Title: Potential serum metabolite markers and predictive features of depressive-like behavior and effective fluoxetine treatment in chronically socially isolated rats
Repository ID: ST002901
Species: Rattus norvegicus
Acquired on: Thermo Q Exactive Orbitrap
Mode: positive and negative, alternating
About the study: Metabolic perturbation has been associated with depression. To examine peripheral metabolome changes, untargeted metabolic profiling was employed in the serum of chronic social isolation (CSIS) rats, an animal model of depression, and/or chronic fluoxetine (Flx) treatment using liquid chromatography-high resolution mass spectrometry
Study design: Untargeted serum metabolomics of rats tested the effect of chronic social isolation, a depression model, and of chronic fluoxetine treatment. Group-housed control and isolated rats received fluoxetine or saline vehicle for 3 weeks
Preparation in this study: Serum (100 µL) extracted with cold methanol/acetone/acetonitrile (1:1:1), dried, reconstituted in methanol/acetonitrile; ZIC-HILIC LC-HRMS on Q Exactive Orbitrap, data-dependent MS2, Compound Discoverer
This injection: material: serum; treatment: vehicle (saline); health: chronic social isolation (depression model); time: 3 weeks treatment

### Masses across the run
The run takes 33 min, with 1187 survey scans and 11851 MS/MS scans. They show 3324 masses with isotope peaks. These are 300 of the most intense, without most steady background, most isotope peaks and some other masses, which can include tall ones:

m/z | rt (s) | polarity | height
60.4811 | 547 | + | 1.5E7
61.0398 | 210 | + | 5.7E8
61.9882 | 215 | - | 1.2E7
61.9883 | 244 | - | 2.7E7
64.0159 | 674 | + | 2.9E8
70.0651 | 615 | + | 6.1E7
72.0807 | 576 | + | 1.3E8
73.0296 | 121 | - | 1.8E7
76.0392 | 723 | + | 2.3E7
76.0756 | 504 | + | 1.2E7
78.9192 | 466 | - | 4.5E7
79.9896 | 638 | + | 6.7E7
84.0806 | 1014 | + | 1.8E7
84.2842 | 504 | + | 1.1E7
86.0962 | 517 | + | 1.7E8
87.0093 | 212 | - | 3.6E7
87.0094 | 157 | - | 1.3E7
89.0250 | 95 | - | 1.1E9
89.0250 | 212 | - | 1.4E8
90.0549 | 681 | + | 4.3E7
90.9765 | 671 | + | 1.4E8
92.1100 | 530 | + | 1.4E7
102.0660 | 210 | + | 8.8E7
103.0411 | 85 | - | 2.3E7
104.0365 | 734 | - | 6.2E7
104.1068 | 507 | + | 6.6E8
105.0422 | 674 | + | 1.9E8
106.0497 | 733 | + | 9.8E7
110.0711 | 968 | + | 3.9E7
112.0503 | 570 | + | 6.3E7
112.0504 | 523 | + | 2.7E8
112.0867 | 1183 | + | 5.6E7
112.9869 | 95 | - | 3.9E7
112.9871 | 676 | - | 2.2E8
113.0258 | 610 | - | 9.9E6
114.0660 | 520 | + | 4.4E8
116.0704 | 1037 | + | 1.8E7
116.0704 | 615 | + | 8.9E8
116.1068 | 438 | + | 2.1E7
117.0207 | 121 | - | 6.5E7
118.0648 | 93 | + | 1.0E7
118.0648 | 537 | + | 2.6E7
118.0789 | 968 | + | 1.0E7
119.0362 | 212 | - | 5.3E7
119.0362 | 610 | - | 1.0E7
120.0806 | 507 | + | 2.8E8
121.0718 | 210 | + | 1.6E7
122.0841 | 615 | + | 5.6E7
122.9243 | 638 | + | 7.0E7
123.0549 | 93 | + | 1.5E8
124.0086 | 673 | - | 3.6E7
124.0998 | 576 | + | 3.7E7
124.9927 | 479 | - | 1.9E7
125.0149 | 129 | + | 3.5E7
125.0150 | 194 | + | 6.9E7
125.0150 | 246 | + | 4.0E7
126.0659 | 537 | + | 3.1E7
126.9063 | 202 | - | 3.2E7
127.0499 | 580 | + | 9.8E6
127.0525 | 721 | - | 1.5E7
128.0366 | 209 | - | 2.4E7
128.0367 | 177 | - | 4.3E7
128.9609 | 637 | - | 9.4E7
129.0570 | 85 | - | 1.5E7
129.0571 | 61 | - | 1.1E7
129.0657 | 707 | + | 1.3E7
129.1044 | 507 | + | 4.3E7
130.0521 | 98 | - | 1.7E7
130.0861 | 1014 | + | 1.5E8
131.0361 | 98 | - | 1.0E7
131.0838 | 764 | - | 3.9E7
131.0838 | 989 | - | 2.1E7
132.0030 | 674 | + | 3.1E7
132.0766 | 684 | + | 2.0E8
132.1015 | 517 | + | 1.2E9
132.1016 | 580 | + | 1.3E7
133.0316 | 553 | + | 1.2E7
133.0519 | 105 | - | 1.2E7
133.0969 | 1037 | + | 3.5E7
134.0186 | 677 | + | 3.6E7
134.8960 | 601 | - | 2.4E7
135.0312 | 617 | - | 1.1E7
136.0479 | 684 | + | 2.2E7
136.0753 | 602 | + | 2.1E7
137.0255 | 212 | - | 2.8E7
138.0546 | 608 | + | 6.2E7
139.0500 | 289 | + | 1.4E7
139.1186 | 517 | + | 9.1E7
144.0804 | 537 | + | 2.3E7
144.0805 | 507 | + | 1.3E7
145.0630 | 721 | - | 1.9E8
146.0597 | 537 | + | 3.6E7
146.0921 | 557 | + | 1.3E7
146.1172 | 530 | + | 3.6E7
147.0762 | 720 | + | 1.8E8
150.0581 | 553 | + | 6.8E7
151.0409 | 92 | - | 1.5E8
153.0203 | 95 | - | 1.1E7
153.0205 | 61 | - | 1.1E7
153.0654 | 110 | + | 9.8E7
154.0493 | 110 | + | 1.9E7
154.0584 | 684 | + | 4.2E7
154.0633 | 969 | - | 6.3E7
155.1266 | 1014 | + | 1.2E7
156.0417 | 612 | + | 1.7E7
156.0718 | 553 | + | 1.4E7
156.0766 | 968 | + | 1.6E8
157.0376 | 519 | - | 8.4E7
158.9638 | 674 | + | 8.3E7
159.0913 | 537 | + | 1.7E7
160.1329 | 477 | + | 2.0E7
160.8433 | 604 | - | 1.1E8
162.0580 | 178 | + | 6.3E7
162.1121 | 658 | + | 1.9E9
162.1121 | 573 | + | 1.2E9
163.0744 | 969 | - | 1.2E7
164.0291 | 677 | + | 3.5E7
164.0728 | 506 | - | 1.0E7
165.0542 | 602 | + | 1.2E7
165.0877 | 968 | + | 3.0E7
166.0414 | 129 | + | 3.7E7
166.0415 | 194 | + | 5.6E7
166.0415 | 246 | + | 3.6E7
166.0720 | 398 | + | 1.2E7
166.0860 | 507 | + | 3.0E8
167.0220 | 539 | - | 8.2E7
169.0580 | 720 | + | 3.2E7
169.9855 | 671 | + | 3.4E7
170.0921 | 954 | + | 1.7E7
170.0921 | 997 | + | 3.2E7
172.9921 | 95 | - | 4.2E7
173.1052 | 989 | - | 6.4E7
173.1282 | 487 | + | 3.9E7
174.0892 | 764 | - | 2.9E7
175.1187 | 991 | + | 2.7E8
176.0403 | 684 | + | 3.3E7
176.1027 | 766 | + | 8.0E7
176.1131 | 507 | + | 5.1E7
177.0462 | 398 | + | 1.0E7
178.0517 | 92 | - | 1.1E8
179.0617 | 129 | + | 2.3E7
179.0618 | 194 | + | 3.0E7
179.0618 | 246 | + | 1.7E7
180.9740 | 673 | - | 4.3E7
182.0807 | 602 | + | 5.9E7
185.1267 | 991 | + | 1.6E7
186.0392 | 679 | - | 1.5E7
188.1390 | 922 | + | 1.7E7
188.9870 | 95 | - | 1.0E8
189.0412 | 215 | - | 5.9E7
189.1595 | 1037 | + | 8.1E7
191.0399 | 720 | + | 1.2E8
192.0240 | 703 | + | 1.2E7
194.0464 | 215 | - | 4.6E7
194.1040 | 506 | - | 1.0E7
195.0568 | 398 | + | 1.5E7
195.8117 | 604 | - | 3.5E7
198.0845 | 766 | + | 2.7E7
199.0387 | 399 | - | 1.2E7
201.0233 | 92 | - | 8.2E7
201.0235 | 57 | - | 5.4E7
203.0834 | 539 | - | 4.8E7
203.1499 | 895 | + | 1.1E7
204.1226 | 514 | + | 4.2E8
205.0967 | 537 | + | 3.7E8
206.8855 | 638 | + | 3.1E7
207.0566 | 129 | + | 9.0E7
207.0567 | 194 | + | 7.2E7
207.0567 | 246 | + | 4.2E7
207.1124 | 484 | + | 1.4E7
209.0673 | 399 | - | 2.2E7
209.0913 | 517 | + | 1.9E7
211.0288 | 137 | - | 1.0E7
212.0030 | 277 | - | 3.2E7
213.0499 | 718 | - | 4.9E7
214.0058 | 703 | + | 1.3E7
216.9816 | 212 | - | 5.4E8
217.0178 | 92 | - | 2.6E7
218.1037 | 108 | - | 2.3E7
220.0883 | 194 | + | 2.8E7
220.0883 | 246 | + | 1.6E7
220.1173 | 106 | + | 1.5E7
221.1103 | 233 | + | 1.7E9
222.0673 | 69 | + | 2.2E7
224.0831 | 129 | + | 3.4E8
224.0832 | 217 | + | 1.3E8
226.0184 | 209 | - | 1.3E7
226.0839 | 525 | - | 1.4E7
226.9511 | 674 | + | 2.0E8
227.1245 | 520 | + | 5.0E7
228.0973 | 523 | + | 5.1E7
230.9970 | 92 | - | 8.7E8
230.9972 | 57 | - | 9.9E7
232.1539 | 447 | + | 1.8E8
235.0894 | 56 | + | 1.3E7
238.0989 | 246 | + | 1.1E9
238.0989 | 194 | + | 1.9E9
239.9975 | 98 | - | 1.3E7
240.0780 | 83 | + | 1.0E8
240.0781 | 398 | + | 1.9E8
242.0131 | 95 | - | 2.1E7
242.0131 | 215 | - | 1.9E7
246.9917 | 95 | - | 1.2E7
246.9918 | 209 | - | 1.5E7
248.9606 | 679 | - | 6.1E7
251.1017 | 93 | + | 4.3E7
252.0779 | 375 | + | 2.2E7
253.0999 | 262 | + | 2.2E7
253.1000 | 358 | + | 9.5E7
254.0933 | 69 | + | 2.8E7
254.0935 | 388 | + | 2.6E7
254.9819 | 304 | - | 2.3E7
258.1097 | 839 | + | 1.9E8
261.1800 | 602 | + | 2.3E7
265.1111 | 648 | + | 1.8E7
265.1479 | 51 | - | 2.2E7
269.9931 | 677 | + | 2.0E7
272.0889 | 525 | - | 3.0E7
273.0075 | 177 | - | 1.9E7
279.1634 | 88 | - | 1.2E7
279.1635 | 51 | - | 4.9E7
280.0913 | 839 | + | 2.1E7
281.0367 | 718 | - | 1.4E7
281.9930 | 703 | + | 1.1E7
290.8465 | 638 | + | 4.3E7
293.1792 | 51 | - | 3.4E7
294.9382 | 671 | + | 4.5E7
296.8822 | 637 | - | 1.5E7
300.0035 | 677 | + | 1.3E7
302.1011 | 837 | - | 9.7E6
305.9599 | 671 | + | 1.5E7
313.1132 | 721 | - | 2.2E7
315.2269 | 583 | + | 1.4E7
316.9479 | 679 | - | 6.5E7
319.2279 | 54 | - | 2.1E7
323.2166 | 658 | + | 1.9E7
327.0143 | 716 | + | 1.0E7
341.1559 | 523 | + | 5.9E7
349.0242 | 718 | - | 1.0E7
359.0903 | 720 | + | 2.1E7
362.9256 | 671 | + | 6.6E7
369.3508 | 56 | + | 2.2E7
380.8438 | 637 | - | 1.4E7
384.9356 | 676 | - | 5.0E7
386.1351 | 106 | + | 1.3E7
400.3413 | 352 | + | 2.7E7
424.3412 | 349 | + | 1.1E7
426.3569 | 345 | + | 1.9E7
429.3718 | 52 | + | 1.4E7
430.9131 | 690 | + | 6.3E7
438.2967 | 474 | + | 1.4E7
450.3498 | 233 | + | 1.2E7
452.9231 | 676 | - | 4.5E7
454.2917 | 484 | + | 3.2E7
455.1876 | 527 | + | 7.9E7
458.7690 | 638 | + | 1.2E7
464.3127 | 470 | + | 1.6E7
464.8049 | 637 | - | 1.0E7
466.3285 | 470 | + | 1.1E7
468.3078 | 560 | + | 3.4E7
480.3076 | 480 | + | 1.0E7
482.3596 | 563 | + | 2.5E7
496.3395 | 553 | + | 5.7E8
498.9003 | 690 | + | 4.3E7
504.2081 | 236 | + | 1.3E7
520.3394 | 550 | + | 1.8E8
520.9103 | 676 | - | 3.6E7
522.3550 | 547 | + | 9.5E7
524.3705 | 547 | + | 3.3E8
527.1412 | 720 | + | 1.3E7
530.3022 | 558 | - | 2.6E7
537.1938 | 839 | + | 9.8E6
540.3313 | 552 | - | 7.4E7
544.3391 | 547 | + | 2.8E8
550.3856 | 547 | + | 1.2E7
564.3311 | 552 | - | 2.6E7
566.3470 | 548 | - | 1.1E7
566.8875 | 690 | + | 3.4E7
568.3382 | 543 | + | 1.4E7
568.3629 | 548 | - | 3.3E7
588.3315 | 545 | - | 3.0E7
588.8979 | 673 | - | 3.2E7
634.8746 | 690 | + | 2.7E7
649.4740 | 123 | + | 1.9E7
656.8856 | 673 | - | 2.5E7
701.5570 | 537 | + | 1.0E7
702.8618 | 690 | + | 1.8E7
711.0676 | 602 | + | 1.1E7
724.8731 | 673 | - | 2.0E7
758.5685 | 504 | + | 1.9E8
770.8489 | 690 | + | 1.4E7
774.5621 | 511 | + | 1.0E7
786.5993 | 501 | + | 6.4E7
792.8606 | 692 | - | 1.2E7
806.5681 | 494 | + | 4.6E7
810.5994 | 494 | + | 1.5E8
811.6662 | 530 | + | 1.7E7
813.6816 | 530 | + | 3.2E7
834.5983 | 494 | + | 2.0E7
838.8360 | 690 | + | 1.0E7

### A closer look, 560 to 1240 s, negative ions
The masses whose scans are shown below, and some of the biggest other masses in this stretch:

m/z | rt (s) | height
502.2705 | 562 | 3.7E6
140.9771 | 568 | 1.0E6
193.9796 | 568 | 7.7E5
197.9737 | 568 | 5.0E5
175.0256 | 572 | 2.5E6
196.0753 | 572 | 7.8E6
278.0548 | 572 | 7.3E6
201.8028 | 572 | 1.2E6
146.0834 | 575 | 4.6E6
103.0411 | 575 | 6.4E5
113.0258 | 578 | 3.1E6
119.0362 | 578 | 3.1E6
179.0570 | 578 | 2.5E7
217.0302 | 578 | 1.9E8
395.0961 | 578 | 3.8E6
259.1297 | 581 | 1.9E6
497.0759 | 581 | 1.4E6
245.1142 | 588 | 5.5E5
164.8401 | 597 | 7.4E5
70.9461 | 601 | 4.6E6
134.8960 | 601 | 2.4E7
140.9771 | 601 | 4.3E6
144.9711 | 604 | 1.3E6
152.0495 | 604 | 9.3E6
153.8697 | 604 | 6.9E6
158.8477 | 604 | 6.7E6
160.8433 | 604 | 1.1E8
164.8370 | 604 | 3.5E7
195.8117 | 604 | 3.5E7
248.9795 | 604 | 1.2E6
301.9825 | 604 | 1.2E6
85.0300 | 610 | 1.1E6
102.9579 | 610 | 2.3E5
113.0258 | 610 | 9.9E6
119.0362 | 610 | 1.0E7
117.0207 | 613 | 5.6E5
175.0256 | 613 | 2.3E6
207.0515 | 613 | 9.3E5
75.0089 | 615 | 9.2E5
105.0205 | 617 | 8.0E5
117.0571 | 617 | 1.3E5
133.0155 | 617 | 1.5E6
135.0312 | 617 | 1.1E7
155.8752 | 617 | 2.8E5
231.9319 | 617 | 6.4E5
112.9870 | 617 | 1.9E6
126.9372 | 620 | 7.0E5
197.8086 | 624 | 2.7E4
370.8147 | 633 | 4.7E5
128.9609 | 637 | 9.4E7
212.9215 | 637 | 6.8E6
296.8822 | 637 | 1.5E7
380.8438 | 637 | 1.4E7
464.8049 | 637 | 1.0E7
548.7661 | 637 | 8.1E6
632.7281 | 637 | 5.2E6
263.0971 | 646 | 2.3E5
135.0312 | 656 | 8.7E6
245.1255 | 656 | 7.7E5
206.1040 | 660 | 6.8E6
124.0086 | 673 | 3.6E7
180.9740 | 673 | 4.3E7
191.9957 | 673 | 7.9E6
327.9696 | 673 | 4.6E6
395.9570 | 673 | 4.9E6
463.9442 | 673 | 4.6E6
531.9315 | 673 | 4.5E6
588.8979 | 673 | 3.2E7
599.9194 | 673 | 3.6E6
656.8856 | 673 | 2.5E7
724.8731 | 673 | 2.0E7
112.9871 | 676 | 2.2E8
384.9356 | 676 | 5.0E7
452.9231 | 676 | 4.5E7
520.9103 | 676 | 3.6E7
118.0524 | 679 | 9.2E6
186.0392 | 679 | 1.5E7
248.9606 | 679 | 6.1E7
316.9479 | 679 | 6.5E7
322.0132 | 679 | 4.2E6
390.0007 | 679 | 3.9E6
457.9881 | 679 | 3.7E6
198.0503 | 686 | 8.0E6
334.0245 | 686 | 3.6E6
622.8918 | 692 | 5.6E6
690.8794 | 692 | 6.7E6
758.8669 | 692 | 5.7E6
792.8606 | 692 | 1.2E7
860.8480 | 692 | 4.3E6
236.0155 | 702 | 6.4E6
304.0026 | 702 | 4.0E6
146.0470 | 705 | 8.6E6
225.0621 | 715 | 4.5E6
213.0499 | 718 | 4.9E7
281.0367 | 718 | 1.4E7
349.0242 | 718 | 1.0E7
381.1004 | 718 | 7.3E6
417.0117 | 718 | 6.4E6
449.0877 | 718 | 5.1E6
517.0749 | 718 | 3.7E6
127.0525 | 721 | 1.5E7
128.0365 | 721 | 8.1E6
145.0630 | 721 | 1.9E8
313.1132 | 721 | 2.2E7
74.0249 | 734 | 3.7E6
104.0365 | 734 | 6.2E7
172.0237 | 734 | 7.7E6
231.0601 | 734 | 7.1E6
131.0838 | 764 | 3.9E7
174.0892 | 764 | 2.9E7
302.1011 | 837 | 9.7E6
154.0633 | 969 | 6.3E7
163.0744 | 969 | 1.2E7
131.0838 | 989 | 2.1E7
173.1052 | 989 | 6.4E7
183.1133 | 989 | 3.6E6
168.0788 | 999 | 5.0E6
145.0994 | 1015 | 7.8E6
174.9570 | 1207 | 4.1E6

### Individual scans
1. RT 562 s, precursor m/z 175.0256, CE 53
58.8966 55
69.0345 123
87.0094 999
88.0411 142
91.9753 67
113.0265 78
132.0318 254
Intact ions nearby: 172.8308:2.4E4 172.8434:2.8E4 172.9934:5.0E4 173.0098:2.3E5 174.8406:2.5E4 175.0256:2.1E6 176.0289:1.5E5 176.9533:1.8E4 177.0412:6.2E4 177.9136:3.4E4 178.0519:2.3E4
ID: Possibly a dimer of the ion at 87.0094.

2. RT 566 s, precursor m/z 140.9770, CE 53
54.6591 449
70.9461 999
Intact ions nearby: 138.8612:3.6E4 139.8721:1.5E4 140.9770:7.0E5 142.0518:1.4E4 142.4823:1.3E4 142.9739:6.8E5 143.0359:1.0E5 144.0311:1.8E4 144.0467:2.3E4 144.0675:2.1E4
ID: Likely inorganic or metal-containing ion. A better scan would help confirm this. Estimated probability 0.78.

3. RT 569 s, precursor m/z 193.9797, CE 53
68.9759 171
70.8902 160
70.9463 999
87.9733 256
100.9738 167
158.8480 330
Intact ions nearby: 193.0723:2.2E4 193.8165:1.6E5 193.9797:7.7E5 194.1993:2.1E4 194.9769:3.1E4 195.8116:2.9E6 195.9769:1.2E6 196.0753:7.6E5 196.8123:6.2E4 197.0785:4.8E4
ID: Likely inorganic or metal-containing ion. Estimated probability 0.80.

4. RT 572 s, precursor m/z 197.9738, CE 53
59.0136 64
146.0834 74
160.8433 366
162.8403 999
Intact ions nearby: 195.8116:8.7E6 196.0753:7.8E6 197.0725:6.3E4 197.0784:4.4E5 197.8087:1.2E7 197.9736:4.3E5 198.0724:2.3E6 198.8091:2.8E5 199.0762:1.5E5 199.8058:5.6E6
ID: Likely inorganic or metal-containing ion. Estimated probability 0.80. The spectrum may be mixed.

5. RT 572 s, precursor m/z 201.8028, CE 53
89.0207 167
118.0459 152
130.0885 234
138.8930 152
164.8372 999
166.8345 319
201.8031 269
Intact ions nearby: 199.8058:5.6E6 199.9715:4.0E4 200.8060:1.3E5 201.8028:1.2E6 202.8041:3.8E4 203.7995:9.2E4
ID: Likely inorganic or metal-containing ion. Estimated probability 0.80.

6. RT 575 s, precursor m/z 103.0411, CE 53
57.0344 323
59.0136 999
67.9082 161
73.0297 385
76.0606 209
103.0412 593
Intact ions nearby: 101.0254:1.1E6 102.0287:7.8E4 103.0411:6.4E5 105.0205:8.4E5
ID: No annotation.

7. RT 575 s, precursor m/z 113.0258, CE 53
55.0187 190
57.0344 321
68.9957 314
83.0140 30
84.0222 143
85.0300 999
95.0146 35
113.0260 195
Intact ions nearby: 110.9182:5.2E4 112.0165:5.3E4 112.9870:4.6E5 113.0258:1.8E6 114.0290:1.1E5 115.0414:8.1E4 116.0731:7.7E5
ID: Unknown.

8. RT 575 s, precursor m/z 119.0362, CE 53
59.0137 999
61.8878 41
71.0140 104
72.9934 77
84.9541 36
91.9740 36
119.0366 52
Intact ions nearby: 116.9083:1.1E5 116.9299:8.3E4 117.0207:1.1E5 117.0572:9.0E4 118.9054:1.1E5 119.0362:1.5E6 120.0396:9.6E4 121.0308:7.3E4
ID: Best ion formula, uncertain: C5H3N4-. This ion alone may not settle the call. Some main peaks are unassigned, so the spectrum may be mixed.

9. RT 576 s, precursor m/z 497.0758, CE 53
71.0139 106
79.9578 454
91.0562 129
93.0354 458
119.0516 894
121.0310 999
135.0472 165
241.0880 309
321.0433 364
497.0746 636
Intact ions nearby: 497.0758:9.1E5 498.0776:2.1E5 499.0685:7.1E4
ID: No annotation.

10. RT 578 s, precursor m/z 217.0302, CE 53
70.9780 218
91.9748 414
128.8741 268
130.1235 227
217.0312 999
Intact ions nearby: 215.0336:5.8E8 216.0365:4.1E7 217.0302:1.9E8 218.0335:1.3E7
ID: Likely inorganic or metal-containing ion. Estimated probability 0.65.

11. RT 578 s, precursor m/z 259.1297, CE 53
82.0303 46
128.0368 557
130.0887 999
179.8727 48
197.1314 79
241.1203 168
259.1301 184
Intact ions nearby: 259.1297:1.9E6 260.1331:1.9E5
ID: Composition C11H19N2O5-; not identified further. Estimated probability 0.97. Likely class: Carboxylic acids and derivatives. A better scan would help confirm this.
Fragment ions:
- 259.1301 = precursor
- 241.1203 = C11H17N2O4- loss of H2O
- 130.0887 = C6H12NO2- loss of C5H7NO3
- 82.0303 = C4H4NO- loss of C7H15NO4

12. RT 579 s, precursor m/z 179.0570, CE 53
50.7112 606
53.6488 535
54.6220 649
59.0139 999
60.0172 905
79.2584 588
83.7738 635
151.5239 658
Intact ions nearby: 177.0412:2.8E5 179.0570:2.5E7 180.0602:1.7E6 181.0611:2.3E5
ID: Best ion formula, uncertain: C7H7N4O2-. A better scan would help confirm this. Some main peaks are unassigned, so the spectrum may be mixed.

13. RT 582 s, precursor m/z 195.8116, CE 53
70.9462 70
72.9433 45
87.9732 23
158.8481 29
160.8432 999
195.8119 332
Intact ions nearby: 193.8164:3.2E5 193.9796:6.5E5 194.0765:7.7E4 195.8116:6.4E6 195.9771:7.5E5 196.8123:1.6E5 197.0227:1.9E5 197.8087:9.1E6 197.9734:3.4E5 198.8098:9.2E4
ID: Likely inorganic or metal-containing ion. Estimated probability 0.80.

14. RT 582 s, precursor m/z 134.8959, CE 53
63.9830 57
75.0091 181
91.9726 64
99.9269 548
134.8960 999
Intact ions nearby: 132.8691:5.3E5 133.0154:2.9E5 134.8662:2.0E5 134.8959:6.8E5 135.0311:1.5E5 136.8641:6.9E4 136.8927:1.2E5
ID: Likely inorganic or metal-containing ion. Estimated probability 0.80.

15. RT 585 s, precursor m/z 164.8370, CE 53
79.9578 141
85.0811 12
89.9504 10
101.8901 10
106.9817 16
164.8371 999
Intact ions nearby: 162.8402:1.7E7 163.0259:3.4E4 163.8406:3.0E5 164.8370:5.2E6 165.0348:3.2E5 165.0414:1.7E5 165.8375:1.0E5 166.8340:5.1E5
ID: Likely inorganic or metal-containing ion. Estimated probability 0.65.

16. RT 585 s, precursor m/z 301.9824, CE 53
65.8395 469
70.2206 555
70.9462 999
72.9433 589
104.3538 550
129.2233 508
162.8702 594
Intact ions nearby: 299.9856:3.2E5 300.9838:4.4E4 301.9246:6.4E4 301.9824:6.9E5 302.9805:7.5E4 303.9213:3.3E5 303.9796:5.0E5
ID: Likely inorganic or metal-containing ion. A better scan would help confirm this. Estimated probability 0.78.

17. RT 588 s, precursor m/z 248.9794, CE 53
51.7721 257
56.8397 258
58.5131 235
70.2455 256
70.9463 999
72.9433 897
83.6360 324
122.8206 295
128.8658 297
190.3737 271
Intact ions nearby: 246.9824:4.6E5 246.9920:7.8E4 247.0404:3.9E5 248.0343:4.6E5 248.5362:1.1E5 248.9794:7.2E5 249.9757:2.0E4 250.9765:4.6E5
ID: Likely inorganic or metal-containing ion. A better scan would help confirm this. Estimated probability 0.78.

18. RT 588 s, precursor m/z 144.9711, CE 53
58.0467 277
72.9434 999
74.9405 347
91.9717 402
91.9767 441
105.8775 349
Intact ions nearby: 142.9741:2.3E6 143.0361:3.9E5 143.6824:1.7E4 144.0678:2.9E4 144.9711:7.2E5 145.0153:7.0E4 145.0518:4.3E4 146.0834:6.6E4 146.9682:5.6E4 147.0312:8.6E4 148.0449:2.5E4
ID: Likely inorganic or metal-containing ion. Estimated probability 0.80.

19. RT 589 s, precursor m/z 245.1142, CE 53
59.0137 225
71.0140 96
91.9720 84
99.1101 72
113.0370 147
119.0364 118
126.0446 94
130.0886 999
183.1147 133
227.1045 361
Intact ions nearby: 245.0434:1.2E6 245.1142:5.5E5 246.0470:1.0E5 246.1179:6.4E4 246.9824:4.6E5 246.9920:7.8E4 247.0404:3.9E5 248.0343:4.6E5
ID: C10H17N2O5-; most likely C10H18N2O5 as [M-H]-. No structure assigned. Estimated probability 0.94. Likely class: Carboxylic acids and derivatives.
Structure candidates for C10H18N2O5 [M-H]-, most likely first:
- aspartylleucine, CC(C)CC(NC(=O)C(N)CC(=O)O)C(=O)O 0.16
- Asp-Ile, CCC(C)C(NC(=O)C(N)CC(=O)O)C(=O)O 0.14
- something else 0.70
Fragment ions:
- 227.1045 = C10H15N2O4- loss of H2O
- 183.1147 = C9H15N2O2- loss of CH2O3
- 130.0886 = C6H12NO2- loss of C4H5NO3
- 119.0364 = C4H7O4- loss of C6H10N2O
- 113.0370 = C4H5N2O2- loss of C6H12O3
- 71.0140 = C3H3O2- loss of C7H14N2O3
- 59.0137 = C2H3O2- loss of C8H14N2O3

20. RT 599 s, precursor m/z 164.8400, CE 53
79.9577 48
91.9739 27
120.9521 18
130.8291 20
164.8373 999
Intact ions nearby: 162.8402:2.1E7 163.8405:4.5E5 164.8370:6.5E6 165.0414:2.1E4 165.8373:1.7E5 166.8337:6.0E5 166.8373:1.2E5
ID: Likely inorganic or metal-containing ion. Estimated probability 0.65. The spectrum may be mixed.

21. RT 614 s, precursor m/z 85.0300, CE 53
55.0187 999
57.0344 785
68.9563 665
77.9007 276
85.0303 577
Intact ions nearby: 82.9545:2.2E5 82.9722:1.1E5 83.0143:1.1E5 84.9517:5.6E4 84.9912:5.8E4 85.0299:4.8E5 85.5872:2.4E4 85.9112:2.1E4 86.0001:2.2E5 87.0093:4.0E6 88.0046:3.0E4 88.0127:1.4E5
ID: C4H5O2-; most likely C4H6O2 as [M-H]-. No structure assigned. Estimated probability 0.89.
Structure candidates for C4H6O2 [M-H]-, most likely first:
- Methacrylic acid, C=C(C)C(=O)O 0.25
- 3-methyl-2H-oxet-4-ol, CC1=C(O)OC1 0.07
- Cyclopropane carboxylic acid, O=C(O)C1CC1 0.07
- 1-(oxiran-2-yl)ethenol, C=C(O)C1CO1 0.06
- something else 0.55
Fragment ions:
- 85.0303 = precursor
- 57.0344 = C3H5O- loss of CO
- 55.0187 = C3H3O- loss of CH2O

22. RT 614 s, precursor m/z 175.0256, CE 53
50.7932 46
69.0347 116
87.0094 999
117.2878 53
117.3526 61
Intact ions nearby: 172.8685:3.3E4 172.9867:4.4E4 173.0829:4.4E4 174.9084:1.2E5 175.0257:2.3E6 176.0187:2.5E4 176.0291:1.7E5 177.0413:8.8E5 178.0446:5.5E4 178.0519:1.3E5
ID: Best ion formula, uncertain: C6H7O6-. Estimated probability 0.86.
Fragment ions:
- 87.0094 = C3H3O3- loss of C3H4O3
- 69.0347 = C4H5O- loss of C2H2O5

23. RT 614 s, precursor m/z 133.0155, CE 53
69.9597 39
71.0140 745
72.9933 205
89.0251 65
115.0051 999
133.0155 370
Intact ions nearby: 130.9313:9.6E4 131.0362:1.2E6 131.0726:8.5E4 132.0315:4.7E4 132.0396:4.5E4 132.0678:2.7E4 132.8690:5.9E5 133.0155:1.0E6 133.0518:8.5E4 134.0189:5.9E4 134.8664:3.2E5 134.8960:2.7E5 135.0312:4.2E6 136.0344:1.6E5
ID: Mass differences fit H2O to 115.0051.

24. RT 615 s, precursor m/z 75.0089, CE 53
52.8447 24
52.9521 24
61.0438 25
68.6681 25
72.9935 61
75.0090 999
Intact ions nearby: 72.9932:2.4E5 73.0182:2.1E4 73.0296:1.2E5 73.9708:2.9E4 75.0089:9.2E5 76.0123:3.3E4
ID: Best ion formula, uncertain: C2H3O3-.

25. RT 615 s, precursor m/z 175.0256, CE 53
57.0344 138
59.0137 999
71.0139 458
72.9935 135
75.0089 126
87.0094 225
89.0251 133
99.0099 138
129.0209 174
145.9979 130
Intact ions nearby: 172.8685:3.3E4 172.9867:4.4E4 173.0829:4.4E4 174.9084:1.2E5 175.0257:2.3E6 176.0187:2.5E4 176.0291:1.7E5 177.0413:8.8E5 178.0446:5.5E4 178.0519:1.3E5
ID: Best ion formula, uncertain: C6H7O6-. Estimated probability 0.84.
Fragment ions:
- 99.0099 = C4H3O3- loss of C2H4O3
- 89.0251 = C3H5O3- loss of C3H2O3
- 87.0094 = C3H3O3- loss of C3H4O3
- 75.0089 = C2H3O3- loss of C4H4O3
- 72.9935 = C2HO3- loss of C4H6O3
- 71.0139 = C3H3O2- loss of C3H4O4
- 59.0137 = C2H3O2- loss of C4H4O4
- 57.0344 = C3H5O- loss of C3H2O5

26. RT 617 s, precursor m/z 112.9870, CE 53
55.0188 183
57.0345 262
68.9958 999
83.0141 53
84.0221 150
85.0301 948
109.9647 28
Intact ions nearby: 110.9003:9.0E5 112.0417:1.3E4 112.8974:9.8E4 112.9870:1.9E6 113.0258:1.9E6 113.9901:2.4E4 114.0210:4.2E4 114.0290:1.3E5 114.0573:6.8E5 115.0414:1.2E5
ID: Unassigned. The spectrum may be mixed.

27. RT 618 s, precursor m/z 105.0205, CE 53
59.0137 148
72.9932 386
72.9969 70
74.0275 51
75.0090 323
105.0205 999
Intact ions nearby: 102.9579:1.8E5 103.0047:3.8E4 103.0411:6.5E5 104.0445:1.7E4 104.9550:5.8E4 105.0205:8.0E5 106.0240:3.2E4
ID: Not annotated.

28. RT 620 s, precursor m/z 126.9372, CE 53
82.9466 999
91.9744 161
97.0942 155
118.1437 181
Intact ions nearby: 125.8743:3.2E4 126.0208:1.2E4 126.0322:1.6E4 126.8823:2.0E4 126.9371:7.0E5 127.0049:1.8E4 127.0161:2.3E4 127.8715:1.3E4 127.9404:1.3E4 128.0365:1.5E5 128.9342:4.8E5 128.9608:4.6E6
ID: Likely inorganic or metal-containing ion. Estimated probability 0.65.

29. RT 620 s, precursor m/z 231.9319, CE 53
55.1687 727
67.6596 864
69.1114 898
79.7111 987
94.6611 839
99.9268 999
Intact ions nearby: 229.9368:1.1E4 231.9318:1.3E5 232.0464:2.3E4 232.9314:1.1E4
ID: Likely inorganic or metal-containing ion. A better scan would help confirm this. Estimated probability 0.75.

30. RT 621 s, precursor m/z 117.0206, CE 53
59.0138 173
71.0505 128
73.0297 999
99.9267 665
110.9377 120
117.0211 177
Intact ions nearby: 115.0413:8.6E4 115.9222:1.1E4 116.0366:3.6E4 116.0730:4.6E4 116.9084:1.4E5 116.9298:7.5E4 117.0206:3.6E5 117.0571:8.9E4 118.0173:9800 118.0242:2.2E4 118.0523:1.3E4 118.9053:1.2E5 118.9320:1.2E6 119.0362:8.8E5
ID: No confident match or formula.

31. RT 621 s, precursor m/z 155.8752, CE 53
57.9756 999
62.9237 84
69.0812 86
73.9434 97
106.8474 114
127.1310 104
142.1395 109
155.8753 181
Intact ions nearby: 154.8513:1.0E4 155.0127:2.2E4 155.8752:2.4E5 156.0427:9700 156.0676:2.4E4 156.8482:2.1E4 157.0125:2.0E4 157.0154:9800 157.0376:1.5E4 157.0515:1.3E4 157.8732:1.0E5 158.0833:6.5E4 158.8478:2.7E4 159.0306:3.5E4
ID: Likely inorganic or metal-containing ion. Estimated probability 0.65.

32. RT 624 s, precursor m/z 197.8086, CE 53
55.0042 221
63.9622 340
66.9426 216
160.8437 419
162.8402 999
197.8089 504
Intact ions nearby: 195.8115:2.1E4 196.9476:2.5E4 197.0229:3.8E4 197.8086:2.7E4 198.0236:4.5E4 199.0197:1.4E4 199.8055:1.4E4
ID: Likely inorganic or metal-containing ion. Estimated probability 0.65. The spectrum may be mixed.

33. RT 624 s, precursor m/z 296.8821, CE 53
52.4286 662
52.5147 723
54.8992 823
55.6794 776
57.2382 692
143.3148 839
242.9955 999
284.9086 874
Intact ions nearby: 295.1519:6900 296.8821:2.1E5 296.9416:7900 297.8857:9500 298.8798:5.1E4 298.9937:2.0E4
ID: Likely inorganic or metal-containing ion. A better scan would help confirm this. Estimated probability 0.78.

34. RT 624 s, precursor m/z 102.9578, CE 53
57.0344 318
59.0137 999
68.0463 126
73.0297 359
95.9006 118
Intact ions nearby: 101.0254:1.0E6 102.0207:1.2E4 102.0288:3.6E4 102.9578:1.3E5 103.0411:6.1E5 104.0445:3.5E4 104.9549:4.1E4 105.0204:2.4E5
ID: Not annotated. The spectrum may be mixed.

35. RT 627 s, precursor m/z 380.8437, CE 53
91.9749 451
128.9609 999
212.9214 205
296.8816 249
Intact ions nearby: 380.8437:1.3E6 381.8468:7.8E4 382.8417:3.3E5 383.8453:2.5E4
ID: Likely inorganic or metal-containing ion. Estimated probability 0.80.

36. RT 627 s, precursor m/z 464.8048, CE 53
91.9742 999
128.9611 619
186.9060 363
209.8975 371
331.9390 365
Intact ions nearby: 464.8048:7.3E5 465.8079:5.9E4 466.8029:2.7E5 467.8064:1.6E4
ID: Likely inorganic or metal-containing ion. Estimated probability 0.65.

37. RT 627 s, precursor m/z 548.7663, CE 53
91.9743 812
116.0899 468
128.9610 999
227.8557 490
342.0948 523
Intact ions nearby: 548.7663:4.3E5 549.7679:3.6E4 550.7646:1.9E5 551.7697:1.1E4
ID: Likely inorganic or metal-containing ion. Estimated probability 0.65.

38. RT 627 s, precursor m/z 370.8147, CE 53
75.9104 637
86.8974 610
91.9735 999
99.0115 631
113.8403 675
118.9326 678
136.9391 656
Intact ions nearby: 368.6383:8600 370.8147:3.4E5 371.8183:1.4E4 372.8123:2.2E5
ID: Likely inorganic or metal-containing ion. Estimated probability 0.65.

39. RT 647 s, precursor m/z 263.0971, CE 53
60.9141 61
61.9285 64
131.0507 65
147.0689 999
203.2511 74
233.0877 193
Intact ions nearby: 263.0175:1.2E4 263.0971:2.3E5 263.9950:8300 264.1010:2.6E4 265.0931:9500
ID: C12H15N4OS-; most likely C12H16N4OS as [M-H]-. No structure assigned. Estimated probability 0.96.
Fragment ions:
- 233.0877 = C11H13N4S- loss of CH2O
- 147.0689 = C7H7N4- loss of C5H8OS
- 131.0507 = C9H7O- loss of C3H8N4S

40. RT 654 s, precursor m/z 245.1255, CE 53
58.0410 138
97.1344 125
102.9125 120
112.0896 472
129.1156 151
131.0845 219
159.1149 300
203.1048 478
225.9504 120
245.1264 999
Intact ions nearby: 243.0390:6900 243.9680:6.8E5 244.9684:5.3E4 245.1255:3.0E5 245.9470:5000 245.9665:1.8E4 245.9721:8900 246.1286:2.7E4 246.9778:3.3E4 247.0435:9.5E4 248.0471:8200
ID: C9H17N4O4-; most likely C9H18N4O4 as [M-H]-. No structure assigned. Estimated probability 0.90. Likely class: Carboxylic acids and derivatives.
Structure candidates for C9H18N4O4 [M-H]-, most likely first:
- Octopine, CC(NC(CCCNC(=N)N)C(=O)O)C(=O)O 0.25
- CC(O)C(=O)NC(CCCNC(=N)N)C(=O)O (in silico) 0.14
- 5-carbamimidamido-2-(2-carboxyethylamino)pentanoic acid, N=C(N)NCCCC(NCCC(=O)O)C(=O)O 0.07
- something else 0.54
Fragment ions:
- 245.1264 = precursor
- 203.1048 = C8H15N2O4- loss of CH2N2
- 159.1149 = C7H15N2O2- loss of C2H2N2O2
- 129.1156 = C5H13N4- loss of C4H4O4

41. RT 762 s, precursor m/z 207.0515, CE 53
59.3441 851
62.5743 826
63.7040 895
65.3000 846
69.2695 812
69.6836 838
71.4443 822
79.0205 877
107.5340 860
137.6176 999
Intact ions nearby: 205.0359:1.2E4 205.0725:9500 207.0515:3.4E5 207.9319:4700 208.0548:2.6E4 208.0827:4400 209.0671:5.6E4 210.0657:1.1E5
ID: Best ion formula, uncertain: C7H11O7-. A better scan would help confirm this. Some main peaks are unassigned, so the spectrum may be mixed.

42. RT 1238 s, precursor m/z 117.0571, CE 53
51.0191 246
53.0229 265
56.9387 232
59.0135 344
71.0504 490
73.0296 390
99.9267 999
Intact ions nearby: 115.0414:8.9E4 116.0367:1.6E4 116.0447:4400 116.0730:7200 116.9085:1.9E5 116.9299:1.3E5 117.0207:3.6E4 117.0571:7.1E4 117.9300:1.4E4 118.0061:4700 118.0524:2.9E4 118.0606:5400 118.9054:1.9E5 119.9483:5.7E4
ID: Not annotated. The spectrum may be mixed.

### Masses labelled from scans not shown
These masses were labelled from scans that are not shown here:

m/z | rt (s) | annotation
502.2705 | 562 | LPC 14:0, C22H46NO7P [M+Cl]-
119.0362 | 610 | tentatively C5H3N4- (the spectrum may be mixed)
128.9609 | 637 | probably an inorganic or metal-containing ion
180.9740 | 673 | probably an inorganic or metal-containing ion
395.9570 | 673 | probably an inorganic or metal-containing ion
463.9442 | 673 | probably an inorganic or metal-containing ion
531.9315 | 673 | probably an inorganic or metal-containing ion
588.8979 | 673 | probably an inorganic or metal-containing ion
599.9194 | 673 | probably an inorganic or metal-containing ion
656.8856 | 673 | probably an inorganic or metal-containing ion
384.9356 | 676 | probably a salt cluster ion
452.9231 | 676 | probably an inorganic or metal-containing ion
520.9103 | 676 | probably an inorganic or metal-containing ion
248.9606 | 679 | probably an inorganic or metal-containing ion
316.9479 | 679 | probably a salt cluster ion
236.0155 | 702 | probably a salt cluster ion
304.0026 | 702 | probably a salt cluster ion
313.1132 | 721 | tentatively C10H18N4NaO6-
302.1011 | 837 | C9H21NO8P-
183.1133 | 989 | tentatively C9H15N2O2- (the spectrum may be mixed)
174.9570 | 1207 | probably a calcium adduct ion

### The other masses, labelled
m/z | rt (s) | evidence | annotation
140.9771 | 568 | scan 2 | probably an inorganic or metal-containing ion
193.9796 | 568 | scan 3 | probably an inorganic or metal-containing ion
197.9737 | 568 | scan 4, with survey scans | probably an isotope peak of 195.9769
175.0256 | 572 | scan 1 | unknown
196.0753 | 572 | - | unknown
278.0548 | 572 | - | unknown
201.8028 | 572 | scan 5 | probably an inorganic or metal-containing ion
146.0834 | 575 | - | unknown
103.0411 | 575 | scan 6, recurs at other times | unknown (perhaps background, or a peak's tail)
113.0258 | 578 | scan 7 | unknown
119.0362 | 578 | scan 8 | tentatively C5H3N4- (the spectrum may be mixed)
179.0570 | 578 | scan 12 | tentatively C7H7N4O2- (the spectrum may be mixed)
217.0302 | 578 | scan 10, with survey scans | probably an isotope peak of 215.0336
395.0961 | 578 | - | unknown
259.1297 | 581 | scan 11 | probably C11H19N2O5-
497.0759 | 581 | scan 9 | unknown
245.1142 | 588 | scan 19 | probably C10H18N2O5 [M-H]-
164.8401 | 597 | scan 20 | probably an inorganic or metal-containing ion
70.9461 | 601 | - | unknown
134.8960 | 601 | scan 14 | probably an inorganic or metal-containing ion
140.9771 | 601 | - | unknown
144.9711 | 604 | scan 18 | probably an inorganic or metal-containing ion
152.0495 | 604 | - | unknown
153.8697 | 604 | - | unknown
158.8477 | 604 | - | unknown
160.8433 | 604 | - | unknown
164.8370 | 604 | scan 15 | probably an inorganic or metal-containing ion
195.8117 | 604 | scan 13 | probably an inorganic or metal-containing ion
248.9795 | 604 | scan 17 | probably an inorganic or metal-containing ion
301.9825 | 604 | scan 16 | probably an inorganic or metal-containing ion
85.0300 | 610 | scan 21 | probably C4H6O2 [M-H]-
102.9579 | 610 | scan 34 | unknown
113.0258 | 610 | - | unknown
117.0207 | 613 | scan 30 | unknown
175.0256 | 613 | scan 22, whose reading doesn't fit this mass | unknown
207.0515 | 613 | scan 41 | tentatively C7H11O7- (the spectrum may be mixed)
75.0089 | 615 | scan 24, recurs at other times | tentatively C2H3O3- (perhaps background, or a peak's tail)
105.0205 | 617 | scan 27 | unknown
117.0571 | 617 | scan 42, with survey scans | probably an isotope peak of 114.0573
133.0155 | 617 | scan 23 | unknown
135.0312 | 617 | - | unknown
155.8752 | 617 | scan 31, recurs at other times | probably an inorganic or metal-containing ion (perhaps background, or a peak's tail)
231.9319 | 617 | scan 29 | probably an inorganic or metal-containing ion
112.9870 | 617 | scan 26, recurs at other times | unknown (perhaps background, or a peak's tail)
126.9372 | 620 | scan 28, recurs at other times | probably an inorganic or metal-containing ion (perhaps background, or a peak's tail)
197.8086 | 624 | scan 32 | probably an inorganic or metal-containing ion
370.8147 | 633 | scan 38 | probably an inorganic or metal-containing ion
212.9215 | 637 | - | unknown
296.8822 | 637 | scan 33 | probably an inorganic or metal-containing ion
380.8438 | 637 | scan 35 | probably an inorganic or metal-containing ion
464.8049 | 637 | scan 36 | probably an inorganic or metal-containing ion
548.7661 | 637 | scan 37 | probably an inorganic or metal-containing ion
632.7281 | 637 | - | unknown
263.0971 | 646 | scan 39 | probably C12H16N4OS [M-H]-
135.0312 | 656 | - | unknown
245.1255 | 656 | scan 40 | probably C9H18N4O4 [M-H]-
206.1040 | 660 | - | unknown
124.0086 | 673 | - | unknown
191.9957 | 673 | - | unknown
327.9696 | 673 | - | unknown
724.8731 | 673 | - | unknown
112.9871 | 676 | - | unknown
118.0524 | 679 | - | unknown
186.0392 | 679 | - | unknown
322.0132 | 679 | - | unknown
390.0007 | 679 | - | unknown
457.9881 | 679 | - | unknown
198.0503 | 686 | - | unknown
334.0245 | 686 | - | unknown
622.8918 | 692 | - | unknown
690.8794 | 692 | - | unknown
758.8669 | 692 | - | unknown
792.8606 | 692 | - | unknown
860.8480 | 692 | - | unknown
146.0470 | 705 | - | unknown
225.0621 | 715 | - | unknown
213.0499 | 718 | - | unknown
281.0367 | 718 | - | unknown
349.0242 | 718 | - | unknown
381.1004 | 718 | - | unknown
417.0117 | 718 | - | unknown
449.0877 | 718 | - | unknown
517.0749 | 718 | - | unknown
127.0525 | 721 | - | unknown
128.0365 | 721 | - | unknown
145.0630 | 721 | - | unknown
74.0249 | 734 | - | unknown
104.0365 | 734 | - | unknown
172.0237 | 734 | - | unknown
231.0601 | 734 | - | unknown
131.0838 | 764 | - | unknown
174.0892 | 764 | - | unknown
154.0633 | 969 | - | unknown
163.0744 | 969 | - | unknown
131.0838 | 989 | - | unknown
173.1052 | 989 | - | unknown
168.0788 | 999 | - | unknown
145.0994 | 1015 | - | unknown